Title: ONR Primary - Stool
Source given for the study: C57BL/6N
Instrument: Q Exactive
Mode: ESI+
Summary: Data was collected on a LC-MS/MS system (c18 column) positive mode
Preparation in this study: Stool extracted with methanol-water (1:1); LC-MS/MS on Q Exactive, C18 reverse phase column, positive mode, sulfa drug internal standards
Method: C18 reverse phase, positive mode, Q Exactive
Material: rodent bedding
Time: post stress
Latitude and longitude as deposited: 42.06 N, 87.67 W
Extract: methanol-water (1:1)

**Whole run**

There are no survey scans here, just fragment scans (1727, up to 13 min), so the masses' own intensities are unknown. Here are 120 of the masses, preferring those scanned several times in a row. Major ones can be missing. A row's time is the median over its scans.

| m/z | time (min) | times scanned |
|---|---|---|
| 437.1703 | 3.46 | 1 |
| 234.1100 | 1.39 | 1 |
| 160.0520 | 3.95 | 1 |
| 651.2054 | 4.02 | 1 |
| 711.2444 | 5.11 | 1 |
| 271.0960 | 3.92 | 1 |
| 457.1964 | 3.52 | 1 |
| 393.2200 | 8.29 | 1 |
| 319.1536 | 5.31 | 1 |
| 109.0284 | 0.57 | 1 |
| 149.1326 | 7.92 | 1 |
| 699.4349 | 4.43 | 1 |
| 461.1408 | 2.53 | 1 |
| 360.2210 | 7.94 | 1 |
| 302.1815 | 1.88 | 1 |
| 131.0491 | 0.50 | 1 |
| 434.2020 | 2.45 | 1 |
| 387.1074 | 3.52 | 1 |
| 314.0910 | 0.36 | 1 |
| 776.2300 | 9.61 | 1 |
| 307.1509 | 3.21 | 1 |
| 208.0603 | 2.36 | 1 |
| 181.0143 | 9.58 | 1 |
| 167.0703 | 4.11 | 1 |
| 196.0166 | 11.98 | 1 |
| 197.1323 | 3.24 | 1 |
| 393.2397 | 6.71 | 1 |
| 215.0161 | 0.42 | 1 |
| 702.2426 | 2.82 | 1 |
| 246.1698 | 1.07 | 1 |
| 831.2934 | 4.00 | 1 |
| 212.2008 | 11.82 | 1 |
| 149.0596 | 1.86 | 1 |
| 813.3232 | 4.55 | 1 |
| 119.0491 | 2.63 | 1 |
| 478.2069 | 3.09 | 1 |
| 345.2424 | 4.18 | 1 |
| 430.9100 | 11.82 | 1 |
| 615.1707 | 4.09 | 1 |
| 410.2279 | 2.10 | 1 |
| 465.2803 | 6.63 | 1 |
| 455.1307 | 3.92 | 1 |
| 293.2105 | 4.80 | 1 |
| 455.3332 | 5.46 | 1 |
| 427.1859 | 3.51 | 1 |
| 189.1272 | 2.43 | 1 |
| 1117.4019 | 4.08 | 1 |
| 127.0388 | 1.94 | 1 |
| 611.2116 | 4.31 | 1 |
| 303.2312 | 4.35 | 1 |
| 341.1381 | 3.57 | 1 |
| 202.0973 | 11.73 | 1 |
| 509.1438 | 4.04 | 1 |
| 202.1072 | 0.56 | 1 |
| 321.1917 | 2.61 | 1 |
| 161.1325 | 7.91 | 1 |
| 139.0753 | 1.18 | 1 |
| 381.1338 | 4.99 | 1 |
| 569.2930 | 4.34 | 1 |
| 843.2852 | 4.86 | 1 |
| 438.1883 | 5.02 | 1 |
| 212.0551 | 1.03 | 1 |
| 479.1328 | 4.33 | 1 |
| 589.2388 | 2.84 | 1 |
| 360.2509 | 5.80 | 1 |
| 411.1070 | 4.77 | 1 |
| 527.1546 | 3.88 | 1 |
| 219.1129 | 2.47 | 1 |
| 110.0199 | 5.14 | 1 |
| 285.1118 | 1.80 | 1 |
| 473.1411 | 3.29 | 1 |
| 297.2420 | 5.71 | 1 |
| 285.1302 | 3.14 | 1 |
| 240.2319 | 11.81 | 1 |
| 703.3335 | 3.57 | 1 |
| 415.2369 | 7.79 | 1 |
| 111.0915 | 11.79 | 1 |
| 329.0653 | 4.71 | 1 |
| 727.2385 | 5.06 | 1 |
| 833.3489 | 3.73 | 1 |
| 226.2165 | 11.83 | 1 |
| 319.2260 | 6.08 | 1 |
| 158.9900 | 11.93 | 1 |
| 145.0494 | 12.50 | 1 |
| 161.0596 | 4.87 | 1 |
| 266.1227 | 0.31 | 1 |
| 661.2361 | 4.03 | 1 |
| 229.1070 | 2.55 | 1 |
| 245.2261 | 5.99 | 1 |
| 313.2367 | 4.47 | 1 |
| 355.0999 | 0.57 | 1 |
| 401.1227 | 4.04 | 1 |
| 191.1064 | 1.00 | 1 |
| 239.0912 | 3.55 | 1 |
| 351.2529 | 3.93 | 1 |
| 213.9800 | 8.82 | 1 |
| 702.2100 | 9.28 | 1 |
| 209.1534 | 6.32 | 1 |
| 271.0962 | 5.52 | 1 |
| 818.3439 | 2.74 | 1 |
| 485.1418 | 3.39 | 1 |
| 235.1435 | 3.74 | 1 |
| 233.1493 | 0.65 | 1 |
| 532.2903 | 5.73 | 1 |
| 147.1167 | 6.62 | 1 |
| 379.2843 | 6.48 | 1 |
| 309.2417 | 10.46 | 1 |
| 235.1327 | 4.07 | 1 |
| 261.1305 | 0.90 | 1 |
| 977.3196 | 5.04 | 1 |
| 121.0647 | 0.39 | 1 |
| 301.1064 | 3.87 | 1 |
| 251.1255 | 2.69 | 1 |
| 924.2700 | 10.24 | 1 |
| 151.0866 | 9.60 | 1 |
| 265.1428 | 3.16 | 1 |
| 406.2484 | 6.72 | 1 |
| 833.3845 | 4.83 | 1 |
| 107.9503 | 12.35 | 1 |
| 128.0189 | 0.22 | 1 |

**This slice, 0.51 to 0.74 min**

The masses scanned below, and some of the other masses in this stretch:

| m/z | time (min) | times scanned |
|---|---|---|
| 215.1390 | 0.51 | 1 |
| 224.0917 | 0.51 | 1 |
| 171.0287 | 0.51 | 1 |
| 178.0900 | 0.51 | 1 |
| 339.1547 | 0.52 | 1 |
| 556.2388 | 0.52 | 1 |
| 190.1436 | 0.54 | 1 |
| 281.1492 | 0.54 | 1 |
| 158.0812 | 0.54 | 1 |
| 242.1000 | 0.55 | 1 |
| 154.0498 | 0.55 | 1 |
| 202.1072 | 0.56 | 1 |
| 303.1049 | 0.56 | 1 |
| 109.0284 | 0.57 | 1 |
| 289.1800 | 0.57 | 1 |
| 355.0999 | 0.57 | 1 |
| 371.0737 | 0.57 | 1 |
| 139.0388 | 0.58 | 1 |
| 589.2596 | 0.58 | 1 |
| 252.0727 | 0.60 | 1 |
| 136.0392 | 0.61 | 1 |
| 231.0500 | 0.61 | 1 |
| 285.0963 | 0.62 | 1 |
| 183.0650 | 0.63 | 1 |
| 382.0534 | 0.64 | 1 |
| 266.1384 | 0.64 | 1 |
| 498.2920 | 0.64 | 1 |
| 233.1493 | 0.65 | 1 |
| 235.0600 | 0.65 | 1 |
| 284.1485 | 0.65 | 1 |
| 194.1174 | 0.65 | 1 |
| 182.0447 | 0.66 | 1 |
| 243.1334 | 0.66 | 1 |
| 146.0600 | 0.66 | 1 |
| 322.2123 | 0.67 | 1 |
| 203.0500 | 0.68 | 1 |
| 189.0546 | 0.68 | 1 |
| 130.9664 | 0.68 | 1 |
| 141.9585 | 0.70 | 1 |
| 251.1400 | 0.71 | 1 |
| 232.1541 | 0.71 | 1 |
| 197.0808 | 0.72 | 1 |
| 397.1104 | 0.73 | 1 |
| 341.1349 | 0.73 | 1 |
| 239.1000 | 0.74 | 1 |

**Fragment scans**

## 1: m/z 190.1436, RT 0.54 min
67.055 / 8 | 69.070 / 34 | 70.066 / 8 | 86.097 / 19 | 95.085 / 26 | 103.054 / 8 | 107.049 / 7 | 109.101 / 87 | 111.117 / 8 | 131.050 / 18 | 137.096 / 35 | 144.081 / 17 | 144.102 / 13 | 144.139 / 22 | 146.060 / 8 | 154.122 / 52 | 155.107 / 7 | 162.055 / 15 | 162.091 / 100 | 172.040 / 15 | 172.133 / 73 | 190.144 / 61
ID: C9H20NO3+; most likely C9H19NO3 as [M+H]+. No structure assigned.
Peak assignments: 190.144 = precursor; 172.133 = C9H18NO2+ (loss of H2O); 155.107 = C9H15O2+ (loss of H2O + NH3); 154.122 = C9H16NO+ (loss of 2 H2O); 144.139 = C8H18NO+ (loss of CH2O2); 144.102 = C7H14NO2+ (loss of C2H6O); 137.096 = C9H13O+ (loss of 2 H2O + NH3); 111.117 = C8H15+ (loss of CH5NO3); 109.101 = C8H13+; 103.054 = C8H7+; 95.085 = C7H11+; 86.097 = C5H12N+ (loss of C4H8O3); 70.066 = C4H8N+ (loss of C5H12O3); 69.070 = C5H9+ (loss of C4H11NO3); 67.055 = C5H7+

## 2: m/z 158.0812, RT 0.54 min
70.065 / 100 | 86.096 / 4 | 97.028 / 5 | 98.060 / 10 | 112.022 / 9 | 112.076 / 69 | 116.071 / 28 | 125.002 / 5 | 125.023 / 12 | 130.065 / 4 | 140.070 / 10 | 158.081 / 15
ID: Tentatively N-acetylproline, CC(=O)N1CCCC1C(=O)O or a related isomer (C7H11NO3, [M+H]+).
Structure candidates for C7H11NO3 [M+H]+, most likely first: N-acetylproline, CC(=O)N1CCCC1C(=O)O (0.46); something else (0.54)
Peak assignments: 158.081 = precursor; 140.070 = C7H10NO2+ (loss of H2O); 116.071 = C5H10NO2+ (loss of C2H2O); 112.076 = C6H10NO+ (loss of CH2O2); 98.060 = C5H8NO+ (loss of C2H4O2); 97.028 = C5H5O2+ (loss of C2H7NO); 86.096 = C5H12N+ (loss of C2O3); 70.065 = C4H8N+ (loss of C3H4O3)

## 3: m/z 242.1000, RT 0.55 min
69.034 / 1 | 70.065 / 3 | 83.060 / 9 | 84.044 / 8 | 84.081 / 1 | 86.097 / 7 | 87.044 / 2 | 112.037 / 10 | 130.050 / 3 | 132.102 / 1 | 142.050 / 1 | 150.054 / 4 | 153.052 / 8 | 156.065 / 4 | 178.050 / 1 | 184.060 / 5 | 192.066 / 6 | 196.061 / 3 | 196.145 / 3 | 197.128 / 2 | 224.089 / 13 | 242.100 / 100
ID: [M+Na]+ of C9H17NO5, probably pantothenic acid, CC(C)(CO)C(O)C(=O)NCCC(=O)O.
Structure candidates for C9H17NO5 [M+Na]+, most likely first: pantothenic acid, CC(C)(CO)C(O)C(=O)NCCC(=O)O (0.83); something else (0.17)
Peak assignments: 242.100 = precursor; 224.089 = C9H15NNaO4+ (loss of H2O); 156.065 = C7H10NO3+; 153.052 = C6H10NaO3+ (loss of C3H7NO2); 150.054 = C8H8NO2+; 142.050 = C6H8NO3+; 132.102 = C6H14NO2+ (loss of C3H3NaO3); 130.050 = C5H8NO3+ (loss of C4H9NaO2); 112.037 = C3H7NNaO2+ (loss of C6H10O3); 87.044 = C4H7O2+ (loss of C5H10NNaO3); 86.097 = C5H12N+ (loss of C4H5NaO5); 84.081 = C5H10N+ (loss of C4H7NaO5); 84.044 = C4H6NO+ (loss of C5H11NaO4); 70.065 = C4H8N+ (loss of C5H9NaO5); 69.034 = C4H5O+ (loss of C5H12NNaO4)

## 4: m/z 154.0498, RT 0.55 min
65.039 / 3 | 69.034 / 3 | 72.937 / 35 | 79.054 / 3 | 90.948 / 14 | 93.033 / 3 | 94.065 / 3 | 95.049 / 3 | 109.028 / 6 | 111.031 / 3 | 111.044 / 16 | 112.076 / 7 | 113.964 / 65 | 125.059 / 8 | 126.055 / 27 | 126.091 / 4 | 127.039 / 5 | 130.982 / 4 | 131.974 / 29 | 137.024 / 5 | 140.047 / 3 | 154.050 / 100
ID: The ion is C7H8NO3+. This scan alone may not settle the call. Much of the strong signal is not assigned to this ion.

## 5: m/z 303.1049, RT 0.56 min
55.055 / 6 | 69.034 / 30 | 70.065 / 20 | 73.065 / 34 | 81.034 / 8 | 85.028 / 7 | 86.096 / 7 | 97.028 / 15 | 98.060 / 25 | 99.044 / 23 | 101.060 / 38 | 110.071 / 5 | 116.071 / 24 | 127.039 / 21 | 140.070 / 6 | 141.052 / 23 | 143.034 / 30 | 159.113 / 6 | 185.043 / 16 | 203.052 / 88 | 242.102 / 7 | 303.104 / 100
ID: Neutral losses: C6H10O5 to 141.052. Fragments with one fitting formula: 140.070 C7H10NO2+, 127.039 C6H7O3+, 116.071 C5H10NO2+, 110.071 C5H8N3+, 101.060 C5H9O2+, 99.044 C5H7O2+, 98.060 C5H8NO+, 97.028 C5H5O2+, 86.096 C5H12N+, 85.028 C4H5O2+, 81.034 C5H5O+, 73.065 C4H9O+, 70.065 C4H8N+, 69.034 C4H5O+, 55.055 C4H7+. No formula scored well. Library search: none.

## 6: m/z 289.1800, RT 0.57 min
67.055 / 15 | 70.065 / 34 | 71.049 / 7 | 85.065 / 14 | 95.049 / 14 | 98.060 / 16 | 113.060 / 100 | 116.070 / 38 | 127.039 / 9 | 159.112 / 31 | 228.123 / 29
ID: Fragments with one fitting formula: 127.039 C6H7O3+, 113.060 C6H9O2+, 98.060 C5H8NO+, 95.049 C6H7O+, 85.065 C5H9O+, 71.049 C4H7O+, 70.065 C4H8N+, 67.055 C5H7+. No formula scored well. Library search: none.

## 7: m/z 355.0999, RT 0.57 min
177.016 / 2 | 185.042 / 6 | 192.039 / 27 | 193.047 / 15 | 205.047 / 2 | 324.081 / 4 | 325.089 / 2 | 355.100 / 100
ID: Tentatively Leonuriside A, COc1cc(O)cc(OC)c1OC1OC(CO)C(O)C(O)C1O or a related isomer (C14H20O9, [M+Na]+).
Structure candidates for C14H20O9 [M+Na]+, most likely first: Leonuriside A, COc1cc(O)cc(OC)c1OC1OC(CO)C(O)C(O)C1O (0.32); Koaburaside, COc1cc(OC2OC(CO)C(O)C(O)C2O)cc(OC)c1O (0.16); something else (0.52)
Peak assignments: 355.100 = precursor; 325.089 = C13H18NaO8+ (loss of CH2O); 324.081 = C13H17NaO8+•; 205.047 = C9H10NaO4+ (loss of C5H10O5); 193.047 = C8H10NaO4+ (loss of C6H10O5); 192.039 = C8H9NaO4+•; 185.042 = C6H10NaO5+ (loss of C8H10O4); 177.016 = C7H6NaO4+ (loss of C7H14O5)

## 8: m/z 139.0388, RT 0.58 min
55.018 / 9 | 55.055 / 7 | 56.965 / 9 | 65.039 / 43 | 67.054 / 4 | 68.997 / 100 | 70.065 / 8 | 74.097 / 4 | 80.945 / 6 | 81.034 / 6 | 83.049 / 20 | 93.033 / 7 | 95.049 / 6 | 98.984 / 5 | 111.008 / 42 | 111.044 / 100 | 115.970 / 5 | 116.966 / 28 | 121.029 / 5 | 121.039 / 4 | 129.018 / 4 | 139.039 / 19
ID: The ion is C7H7O3+.
Peak assignments: 139.039 = precursor; 121.029 = C7H5O2+ (loss of H2O); 111.044 = C6H7O2+ (loss of CO); 111.008 = C5H3O3+ (loss of C2H4); 95.049 = C6H7O+ (loss of CO2); 93.033 = C6H5O+ (loss of CH2O2); 83.049 = C5H7O+ (loss of C2O2); 81.034 = C5H5O+ (loss of C2H2O2); 68.997 = C3HO2+ (loss of C4H6O); 67.054 = C5H7+ (loss of C2O3); 65.039 = C5H5+ (loss of C2H2O3); 55.055 = C4H7+ (loss of C3O3); 55.018 = C3H3O+ (loss of C4H4O2)

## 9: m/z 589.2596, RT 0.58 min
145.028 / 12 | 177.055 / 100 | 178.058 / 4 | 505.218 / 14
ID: Formula candidates: C26H41N2O13+ 0.38. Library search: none.

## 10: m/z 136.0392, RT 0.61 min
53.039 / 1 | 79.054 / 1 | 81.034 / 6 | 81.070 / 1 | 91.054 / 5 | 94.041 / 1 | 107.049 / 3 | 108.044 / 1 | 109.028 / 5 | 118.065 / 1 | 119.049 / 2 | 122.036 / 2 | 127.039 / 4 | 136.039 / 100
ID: C7H6NO2+; most likely C7H5NO2 as [M+H]+. No structure assigned.

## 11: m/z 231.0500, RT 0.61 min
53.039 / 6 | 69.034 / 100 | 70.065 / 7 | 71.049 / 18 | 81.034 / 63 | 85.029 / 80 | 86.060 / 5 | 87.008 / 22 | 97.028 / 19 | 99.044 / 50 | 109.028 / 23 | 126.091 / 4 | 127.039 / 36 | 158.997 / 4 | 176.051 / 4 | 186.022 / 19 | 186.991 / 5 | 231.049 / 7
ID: The ion is C9H11O7+.
Structure candidates, most likely first: O=C(O)CC(=O)OCC1OC(O)C(O)C(O)C1O as [M+H-2H2O]+ (0.44); O=C1CC(=O)OC2C(O)C(O)OC(CO1)C2O as [M+H-H2O]+ (0.05); something else (0.51)
Peak assignments: 231.049 = precursor; 127.039 = C6H7O3+ (loss of C3H4O4); 109.028 = C6H5O2+ (loss of C3H6O5); 99.044 = C5H7O2+ (loss of C4H4O5); 97.028 = C5H5O2+ (loss of C4H6O5); 87.008 = C3H3O3+ (loss of C6H8O4); 85.029 = C4H5O2+ (loss of C5H6O5); 81.034 = C5H5O+ (loss of C4H6O6); 71.049 = C4H7O+ (loss of C5H4O6); 69.034 = C4H5O+ (loss of C5H6O6); 53.039 = C4H5+ (loss of C5H6O7)

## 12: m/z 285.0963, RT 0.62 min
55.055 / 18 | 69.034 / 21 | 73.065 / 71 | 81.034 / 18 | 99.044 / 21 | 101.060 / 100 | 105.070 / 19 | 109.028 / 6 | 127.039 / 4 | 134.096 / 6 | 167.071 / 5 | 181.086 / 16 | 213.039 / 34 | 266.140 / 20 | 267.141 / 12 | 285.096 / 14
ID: Ion formula probably C13H17O7+. Another ion of the same compound would help confirm this.
Peak assignments: 285.096 = precursor; 213.039 = C9H9O6+ (loss of C4H8O); 181.086 = C10H13O3+ (loss of C3H4O4); 167.071 = C9H11O3+ (loss of C4H6O4); 127.039 = C6H7O3+ (loss of C7H10O4); 109.028 = C6H5O2+ (loss of C7H12O5); 105.070 = C8H9+ (loss of C5H8O7); 101.060 = C5H9O2+ (loss of C8H8O5); 99.044 = C5H7O2+ (loss of C8H10O5); 81.034 = C5H5O+; 73.065 = C4H9O+; 69.034 = C4H5O+; 55.055 = C4H7+

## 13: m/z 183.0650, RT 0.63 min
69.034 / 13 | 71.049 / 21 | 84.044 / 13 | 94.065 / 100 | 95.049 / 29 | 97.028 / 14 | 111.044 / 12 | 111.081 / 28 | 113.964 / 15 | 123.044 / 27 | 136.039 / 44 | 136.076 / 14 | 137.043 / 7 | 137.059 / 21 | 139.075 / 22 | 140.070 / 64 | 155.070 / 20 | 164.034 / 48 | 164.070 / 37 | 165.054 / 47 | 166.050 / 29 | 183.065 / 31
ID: The ion is C9H11O4+. Much of the strong signal is not assigned to this ion.

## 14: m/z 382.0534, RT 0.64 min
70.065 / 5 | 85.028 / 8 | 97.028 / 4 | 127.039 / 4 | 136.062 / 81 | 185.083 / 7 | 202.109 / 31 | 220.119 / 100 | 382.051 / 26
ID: Fragments with one fitting formula: 136.062 C5H6N5+, 85.028 C4H5O2+, 70.065 C4H8N+. No formula scored well. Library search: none.

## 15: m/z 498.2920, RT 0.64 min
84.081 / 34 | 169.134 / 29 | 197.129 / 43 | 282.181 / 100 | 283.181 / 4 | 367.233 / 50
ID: Fragments with one fitting formula: 169.134 C9H17N2O+, 84.081 C5H10N+. Formula candidates: C23H40N5O7+ 0.45. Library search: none.

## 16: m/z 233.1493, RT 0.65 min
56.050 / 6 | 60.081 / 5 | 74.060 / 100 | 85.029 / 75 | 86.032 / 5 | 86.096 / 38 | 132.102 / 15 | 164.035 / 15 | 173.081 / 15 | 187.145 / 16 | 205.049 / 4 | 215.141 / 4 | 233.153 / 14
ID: C10H21N2O4+; most likely C10H20N2O4 as [M+H]+. No structure assigned. Class: Carboxylic acids and derivatives.
Peak assignments: 187.145 = C9H19N2O2+ (loss of CH2O2); 173.081 = C8H13O4+ (loss of C2H8N2); 132.102 = C6H14NO2+ (loss of C4H7NO2); 86.096 = C5H12N+ (loss of C5H9NO4); 85.029 = C4H5O2+ (loss of C6H16N2O2); 74.060 = C3H8NO+ (loss of C7H13NO3); 60.081 = C3H10N+ (loss of C7H11NO4); 56.050 = C3H6N+ (loss of C7H15NO4)

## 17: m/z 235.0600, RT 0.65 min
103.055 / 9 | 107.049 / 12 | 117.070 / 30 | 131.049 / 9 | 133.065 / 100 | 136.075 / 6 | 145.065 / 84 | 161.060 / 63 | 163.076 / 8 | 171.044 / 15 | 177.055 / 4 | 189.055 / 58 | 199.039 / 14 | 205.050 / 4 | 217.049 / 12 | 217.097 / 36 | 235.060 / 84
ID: C12H11O5+; most likely C12H10O5 as [M+H]+. No structure assigned.
Peak assignments: 235.060 = precursor; 217.049 = C12H9O4+ (loss of H2O); 205.050 = C11H9O4+ (loss of CH2O); 199.039 = C12H7O3+ (loss of 2 H2O); 189.055 = C11H9O3+ (loss of CH2O2); 177.055 = C10H9O3+ (loss of C2H2O2); 171.044 = C11H7O2+ (loss of CH2O2 + H2O); 163.076 = C10H11O2+ (loss of C2O3); 161.060 = C10H9O2+ (loss of C2H2O3); 145.065 = C10H9O+ (loss of C2H2O4); 133.065 = C9H9O+ (loss of C3H2O4); 131.049 = C9H7O+ (loss of C3H4O4); 117.070 = C9H9+ (loss of C3H2O5); 107.049 = C7H7O+ (loss of C5H4O4); 103.055 = C8H7+ (loss of C4H4O5)

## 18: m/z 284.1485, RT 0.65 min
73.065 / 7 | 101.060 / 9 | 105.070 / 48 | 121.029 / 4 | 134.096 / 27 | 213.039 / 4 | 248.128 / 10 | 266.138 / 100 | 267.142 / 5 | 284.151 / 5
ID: C14H22NO5+; most likely C14H21NO5 as [M+H]+. No structure assigned.
Structure candidates for C14H21NO5 [M+H]+, most likely first: 3,4,5,6-tetrahydroxy-2-(2-phenylethylamino)hexanal, O=CC(NCCc1ccccc1)C(O)C(O)C(O)CO (0.14); OCC1OC(O)(CNCCc2ccccc2)C(O)C1O (in silico) (0.05); OC1COC(O)(CNCCc2ccccc2)C(O)C1O (in silico) (0.05); OCC1(O)OC(CNCCc2ccccc2)C(O)C1O (0.03); something else (0.73)
Peak assignments: 284.151 = precursor; 266.138 = C14H20NO4+ (loss of H2O); 248.128 = C14H18NO3+ (loss of 2 H2O); 134.096 = C9H12N+ (loss of C5H10O5); 121.029 = C7H5O2+ (loss of C7H17NO3); 105.070 = C8H9+ (loss of C6H13NO5); 101.060 = C5H9O2+ (loss of C9H13NO3); 73.065 = C4H9O+

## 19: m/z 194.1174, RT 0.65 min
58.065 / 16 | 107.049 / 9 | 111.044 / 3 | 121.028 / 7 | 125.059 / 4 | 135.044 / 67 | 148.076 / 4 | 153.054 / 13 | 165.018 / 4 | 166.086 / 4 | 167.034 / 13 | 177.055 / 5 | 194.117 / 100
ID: C11H16NO2+; most likely C11H15NO2 as [M+H]+. No structure assigned.
Peak assignments: 194.117 = precursor; 166.086 = C9H12NO2+ (loss of C2H4); 148.076 = C9H10NO+ (loss of C2H6O); 135.044 = C8H7O2+ (loss of C3H9N); 125.059 = C7H9O2+ (loss of C4H7N); 121.028 = C7H5O2+ (loss of C4H11N); 111.044 = C6H7O2+ (loss of C5H9N); 107.049 = C7H7O+ (loss of C4H9NO); 58.065 = C3H8N+ (loss of C8H8O2)

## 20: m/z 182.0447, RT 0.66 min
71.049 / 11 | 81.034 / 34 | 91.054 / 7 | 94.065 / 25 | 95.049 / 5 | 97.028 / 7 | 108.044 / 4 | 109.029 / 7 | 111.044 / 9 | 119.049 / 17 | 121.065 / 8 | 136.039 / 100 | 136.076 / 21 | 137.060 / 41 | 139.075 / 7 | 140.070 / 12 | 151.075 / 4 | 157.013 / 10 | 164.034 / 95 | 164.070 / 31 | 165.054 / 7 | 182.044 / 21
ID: C8H8NO4+; most likely C8H7NO4 as [M+H]+. No structure assigned.
Structure candidates for C8H7NO4 [M+H]+, most likely first: O=C1Nc2ccc(O)cc2OC1O (0.09); DIBOA, O=C1C(O)Oc2ccccc2N1O (0.04); something else (0.87)
Peak assignments: 182.044 = precursor; 164.034 = C8H6NO3+ (loss of H2O); 136.039 = C7H6NO2+ (loss of CH2O2); 111.044 = C6H7O2+ (loss of C2HNO2); 109.029 = C6H5O2+ (loss of C2H3NO2); 108.044 = C6H6NO+ (loss of C2H2O3); 97.028 = C5H5O2+ (loss of C3H3NO2); 95.049 = C6H7O+ (loss of C2HNO3); 94.065 = C6H8N+ (loss of C2O4); 91.054 = C7H7+ (loss of CHNO4); 81.034 = C5H5O+ (loss of C3H3NO3)

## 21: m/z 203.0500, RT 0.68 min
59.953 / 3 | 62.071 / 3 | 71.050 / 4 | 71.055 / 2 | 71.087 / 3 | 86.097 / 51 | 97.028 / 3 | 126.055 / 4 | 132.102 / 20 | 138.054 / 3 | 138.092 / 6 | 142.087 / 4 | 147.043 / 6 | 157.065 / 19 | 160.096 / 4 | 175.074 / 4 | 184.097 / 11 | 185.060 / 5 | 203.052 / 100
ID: Fragments with one fitting formula: 126.055 C6H8NO2+, 97.028 C5H5O2+, 71.050 C4H7O+. No formula scored well. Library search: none.

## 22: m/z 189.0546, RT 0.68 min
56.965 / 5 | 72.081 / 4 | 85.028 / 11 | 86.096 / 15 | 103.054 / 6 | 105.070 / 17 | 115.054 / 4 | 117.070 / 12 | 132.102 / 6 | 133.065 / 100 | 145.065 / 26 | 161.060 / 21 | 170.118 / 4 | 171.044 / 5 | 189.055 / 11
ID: The ion is best explained as C11H9O3+.
Peak assignments: 189.055 = precursor; 171.044 = C11H7O2+ (loss of H2O); 161.060 = C10H9O2+ (loss of CO); 145.065 = C10H9O+ (loss of CO2); 133.065 = C9H9O+ (loss of C2O2); 117.070 = C9H9+ (loss of C2O3); 115.054 = C9H7+ (loss of C2H2O3); 105.070 = C8H9+ (loss of C3O3); 103.054 = C8H7+ (loss of C3H2O3); 85.028 = C4H5O2+ (loss of C7H4O)

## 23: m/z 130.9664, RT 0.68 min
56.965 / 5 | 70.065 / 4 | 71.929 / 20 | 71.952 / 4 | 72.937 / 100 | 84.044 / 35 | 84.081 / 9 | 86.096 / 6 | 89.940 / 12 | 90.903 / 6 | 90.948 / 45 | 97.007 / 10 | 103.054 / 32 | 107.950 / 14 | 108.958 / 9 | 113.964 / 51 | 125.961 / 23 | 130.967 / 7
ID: Probably not a sample metabolite as such: iron adduct ion, FeC2H5NO2+.

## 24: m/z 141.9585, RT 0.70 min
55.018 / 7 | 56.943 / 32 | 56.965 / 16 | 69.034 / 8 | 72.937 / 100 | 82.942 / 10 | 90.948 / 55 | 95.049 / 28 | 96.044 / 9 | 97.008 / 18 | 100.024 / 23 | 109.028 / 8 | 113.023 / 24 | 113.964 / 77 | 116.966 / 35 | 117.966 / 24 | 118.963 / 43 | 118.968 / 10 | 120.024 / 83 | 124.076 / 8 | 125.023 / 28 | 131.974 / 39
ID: Probably not a sample metabolite as such: iron adduct ion, FeC3H4NO2+.

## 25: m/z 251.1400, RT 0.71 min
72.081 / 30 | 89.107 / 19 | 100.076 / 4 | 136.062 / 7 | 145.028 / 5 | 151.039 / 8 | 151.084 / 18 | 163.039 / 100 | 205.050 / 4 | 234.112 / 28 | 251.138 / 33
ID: [M+H]+ of C13H18N2O3: Caffeoyl putrescin, NCCCCNC(=O)C=Cc1ccc(O)c(O)c1.
Structure candidates for C13H18N2O3 [M+H]+, most likely first: Caffeoyl putrescin, NCCCCNC(=O)C=Cc1ccc(O)c(O)c1 (0.97); something else (0.03)
Peak assignments: 251.138 = precursor; 234.112 = C13H16NO3+ (loss of NH3); 163.039 = C9H7O3+ caffeoyl acylium; 151.039 = C8H7O3+ (loss of C5H12N2); 100.076 = C5H10NO+ (loss of C8H9NO2); 89.107 = C4H13N2+ from *NCCCCN; 72.081 = C4H10N+ from *CCCCN

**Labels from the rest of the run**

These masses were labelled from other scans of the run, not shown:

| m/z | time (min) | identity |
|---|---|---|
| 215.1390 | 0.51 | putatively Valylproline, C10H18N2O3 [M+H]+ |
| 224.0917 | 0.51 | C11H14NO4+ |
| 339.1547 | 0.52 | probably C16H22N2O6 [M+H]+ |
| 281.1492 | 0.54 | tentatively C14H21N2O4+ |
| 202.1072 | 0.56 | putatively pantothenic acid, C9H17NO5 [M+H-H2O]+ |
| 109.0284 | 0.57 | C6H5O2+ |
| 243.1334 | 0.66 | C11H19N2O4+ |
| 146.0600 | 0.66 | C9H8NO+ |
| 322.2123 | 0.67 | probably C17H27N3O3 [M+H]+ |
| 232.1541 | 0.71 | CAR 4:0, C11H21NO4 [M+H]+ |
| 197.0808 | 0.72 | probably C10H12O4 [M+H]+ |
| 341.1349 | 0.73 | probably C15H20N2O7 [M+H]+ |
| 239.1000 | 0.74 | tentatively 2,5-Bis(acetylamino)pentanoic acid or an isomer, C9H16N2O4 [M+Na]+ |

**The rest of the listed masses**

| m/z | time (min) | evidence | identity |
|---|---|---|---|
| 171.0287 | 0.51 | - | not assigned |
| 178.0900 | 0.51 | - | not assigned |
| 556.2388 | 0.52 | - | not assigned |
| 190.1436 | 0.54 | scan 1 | probably C9H19NO3 [M+H]+ |
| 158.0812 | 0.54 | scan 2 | tentatively N-acetylproline or an isomer, C7H11NO3 [M+H]+ |
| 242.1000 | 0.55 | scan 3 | likely pantothenic acid, C9H17NO5 [M+Na]+ |
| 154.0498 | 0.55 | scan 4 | probably C7H8NO3+ (the spectrum may be mixed) |
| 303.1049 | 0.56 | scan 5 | not assigned |
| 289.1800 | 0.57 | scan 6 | not assigned |
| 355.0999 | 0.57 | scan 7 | tentatively Leonuriside A or an isomer, C14H20O9 [M+Na]+ |
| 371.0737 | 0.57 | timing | probably [M+K]+ of the molecule that gives 355.0999 (tentatively Leonuriside A or an isomer) |
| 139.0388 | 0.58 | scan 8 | C7H7O3+ |
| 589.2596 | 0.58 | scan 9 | not assigned |
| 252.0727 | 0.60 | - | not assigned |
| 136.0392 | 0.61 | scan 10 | probably C7H5NO2 [M+H]+ |
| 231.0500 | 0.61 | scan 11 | C9H11O7+ |
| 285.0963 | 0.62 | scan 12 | tentatively C13H17O7+ |
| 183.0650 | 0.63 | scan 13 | probably C9H11O4+ (the spectrum may be mixed) |
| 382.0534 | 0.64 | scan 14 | not assigned |
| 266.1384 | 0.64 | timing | probably [M+H-H2O]+ of the molecule that gives 284.1485 (C14H21NO5) |
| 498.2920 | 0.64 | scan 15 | not assigned |
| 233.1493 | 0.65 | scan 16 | probably C10H20N2O4 [M+H]+ |
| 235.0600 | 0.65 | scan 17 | probably C12H10O5 [M+H]+ |
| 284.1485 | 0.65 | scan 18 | probably C14H21NO5 [M+H]+ |
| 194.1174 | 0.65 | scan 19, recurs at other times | probably C11H15NO2 [M+H]+ (perhaps background, or a peak's tail) |
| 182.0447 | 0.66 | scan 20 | probably C8H7NO4 [M+H]+ |
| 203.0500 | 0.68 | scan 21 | not assigned |
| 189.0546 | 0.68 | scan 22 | C11H9O3+ |
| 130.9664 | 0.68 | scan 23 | probably an iron adduct ion |
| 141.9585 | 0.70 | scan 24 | probably an iron adduct ion |
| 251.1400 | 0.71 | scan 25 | Caffeoyl putrescin, C13H18N2O3 [M+H]+ |
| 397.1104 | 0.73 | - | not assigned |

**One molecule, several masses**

- At 0.57 min, 2 masses probably come from one molecule, tentatively Leonuriside A or an isomer (C14H20O9): 355.0999 [M+Na]+ and 371.0737 [M+K]+.
- At 0.65 min, 2 masses probably come from one molecule, C14H21NO5: 284.1485 [M+H]+ and 266.1384 [M+H-H2O]+.